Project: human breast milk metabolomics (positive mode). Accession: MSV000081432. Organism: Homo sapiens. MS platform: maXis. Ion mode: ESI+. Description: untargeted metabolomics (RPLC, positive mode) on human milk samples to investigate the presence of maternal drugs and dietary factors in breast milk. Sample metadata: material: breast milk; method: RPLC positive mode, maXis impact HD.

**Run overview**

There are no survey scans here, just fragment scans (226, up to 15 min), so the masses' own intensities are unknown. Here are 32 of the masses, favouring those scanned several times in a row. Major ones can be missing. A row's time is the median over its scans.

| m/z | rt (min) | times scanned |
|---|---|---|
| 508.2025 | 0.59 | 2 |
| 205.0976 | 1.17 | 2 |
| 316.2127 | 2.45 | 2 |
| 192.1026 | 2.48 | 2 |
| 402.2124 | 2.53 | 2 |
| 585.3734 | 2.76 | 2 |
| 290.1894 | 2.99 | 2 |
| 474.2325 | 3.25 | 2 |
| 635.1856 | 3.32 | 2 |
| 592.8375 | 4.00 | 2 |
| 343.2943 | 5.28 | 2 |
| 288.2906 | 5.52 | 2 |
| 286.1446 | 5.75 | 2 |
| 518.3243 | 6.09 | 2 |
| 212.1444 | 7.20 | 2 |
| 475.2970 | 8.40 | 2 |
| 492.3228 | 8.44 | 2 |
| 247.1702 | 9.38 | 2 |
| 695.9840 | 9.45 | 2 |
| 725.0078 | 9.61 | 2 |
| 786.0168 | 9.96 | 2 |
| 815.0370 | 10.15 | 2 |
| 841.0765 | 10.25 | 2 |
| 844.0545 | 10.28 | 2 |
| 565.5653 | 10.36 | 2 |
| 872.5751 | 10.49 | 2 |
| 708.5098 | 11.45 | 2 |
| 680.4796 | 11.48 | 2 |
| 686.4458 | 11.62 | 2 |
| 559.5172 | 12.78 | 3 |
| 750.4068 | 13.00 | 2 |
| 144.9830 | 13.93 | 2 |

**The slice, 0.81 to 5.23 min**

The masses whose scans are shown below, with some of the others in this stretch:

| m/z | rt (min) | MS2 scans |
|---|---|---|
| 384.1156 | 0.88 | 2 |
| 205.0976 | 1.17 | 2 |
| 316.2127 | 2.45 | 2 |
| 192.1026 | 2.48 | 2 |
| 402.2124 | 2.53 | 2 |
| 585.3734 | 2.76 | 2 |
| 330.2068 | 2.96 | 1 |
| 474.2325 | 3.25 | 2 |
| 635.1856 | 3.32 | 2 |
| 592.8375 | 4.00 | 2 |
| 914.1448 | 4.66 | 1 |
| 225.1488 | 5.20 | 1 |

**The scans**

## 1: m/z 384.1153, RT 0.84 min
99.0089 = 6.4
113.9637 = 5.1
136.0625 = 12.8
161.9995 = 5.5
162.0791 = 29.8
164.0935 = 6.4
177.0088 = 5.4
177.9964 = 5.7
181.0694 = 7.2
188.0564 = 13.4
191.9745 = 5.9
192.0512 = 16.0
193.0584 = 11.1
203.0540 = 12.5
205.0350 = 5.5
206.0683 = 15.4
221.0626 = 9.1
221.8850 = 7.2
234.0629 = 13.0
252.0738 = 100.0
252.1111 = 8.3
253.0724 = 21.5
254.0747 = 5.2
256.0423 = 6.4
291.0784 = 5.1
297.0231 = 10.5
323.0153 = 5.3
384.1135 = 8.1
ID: Likely S-N6-succinyladenosine, O=C(O)CC(Nc1ncnc2c1ncn2C1OC(CO)C(O)C1O)C(=O)O (C14H17N5O8, [M+H]+). Estimated probability 0.78.
Peak assignments:
99.0089 C4H3O3+
136.0625 C5H6N5+ protonated adenine
252.0738 C9H10N5O4+ (*n1cnc2c(NC(CC(=O)O)C(=O)O)ncnc21)
384.1135 precursor
Chance of each structure for C14H17N5O8 [M+H]+:
78% S-N6-succinyladenosine, O=C(O)CC(Nc1ncnc2c1ncn2C1OC(CO)C(O)C1O)C(=O)O
22% none of these

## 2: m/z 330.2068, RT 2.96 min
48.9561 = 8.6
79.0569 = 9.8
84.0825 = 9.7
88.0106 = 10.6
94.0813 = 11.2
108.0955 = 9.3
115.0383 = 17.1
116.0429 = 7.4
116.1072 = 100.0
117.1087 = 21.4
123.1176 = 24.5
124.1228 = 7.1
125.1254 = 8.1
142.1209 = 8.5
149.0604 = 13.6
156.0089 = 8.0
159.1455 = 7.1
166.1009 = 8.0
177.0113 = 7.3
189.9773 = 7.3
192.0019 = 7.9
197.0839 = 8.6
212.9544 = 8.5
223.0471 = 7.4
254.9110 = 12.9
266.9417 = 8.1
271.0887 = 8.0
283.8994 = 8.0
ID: Tentative composition C20H28NO3+. Estimated probability 0.54.
Peak assignments:
84.0825 C5H10N+
115.0383 C5H7O3+
116.1072 C6H14NO+
123.1176 C9H15+
149.0604 C9H9O2+

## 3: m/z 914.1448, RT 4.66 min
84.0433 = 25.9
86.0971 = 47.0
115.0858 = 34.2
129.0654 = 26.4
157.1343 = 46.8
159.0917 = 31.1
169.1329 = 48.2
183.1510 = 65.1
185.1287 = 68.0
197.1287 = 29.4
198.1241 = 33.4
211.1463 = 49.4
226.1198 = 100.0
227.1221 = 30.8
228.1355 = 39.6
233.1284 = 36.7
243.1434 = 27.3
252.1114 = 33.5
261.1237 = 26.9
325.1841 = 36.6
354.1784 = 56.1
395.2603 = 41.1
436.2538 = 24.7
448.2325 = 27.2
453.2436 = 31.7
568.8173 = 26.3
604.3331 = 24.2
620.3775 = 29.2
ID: Small ions: 115.0858 C5H11N2O+, 86.0971 C5H12N+. Possible markers: 86.0971 (leucine or isoleucine immonium).

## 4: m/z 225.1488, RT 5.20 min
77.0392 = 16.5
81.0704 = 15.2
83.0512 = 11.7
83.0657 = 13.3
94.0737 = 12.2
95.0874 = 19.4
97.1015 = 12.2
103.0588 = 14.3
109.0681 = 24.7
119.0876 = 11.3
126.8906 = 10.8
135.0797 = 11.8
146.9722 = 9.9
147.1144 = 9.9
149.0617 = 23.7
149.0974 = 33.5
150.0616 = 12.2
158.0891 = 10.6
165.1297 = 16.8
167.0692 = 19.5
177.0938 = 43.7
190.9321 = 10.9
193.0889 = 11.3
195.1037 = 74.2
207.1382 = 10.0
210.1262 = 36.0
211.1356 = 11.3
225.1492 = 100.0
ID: Composition C13H21O3+; not identified further.

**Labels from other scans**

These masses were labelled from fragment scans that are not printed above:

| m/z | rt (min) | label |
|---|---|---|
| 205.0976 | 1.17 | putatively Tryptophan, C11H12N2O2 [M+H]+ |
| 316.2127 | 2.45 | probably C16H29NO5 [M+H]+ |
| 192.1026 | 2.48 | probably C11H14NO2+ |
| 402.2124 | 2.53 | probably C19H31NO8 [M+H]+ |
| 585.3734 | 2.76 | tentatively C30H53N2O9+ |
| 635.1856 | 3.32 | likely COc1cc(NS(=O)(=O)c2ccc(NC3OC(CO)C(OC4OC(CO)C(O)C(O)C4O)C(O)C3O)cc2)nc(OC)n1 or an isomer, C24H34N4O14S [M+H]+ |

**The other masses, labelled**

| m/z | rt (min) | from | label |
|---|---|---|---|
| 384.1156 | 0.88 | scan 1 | likely S-N6-succinyladenosine, C14H17N5O8 [M+H]+ |
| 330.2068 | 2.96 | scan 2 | tentatively C20H28NO3+ |
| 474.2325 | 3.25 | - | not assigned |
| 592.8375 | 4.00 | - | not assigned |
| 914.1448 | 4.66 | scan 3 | not assigned |
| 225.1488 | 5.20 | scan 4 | probably C13H21O3+ |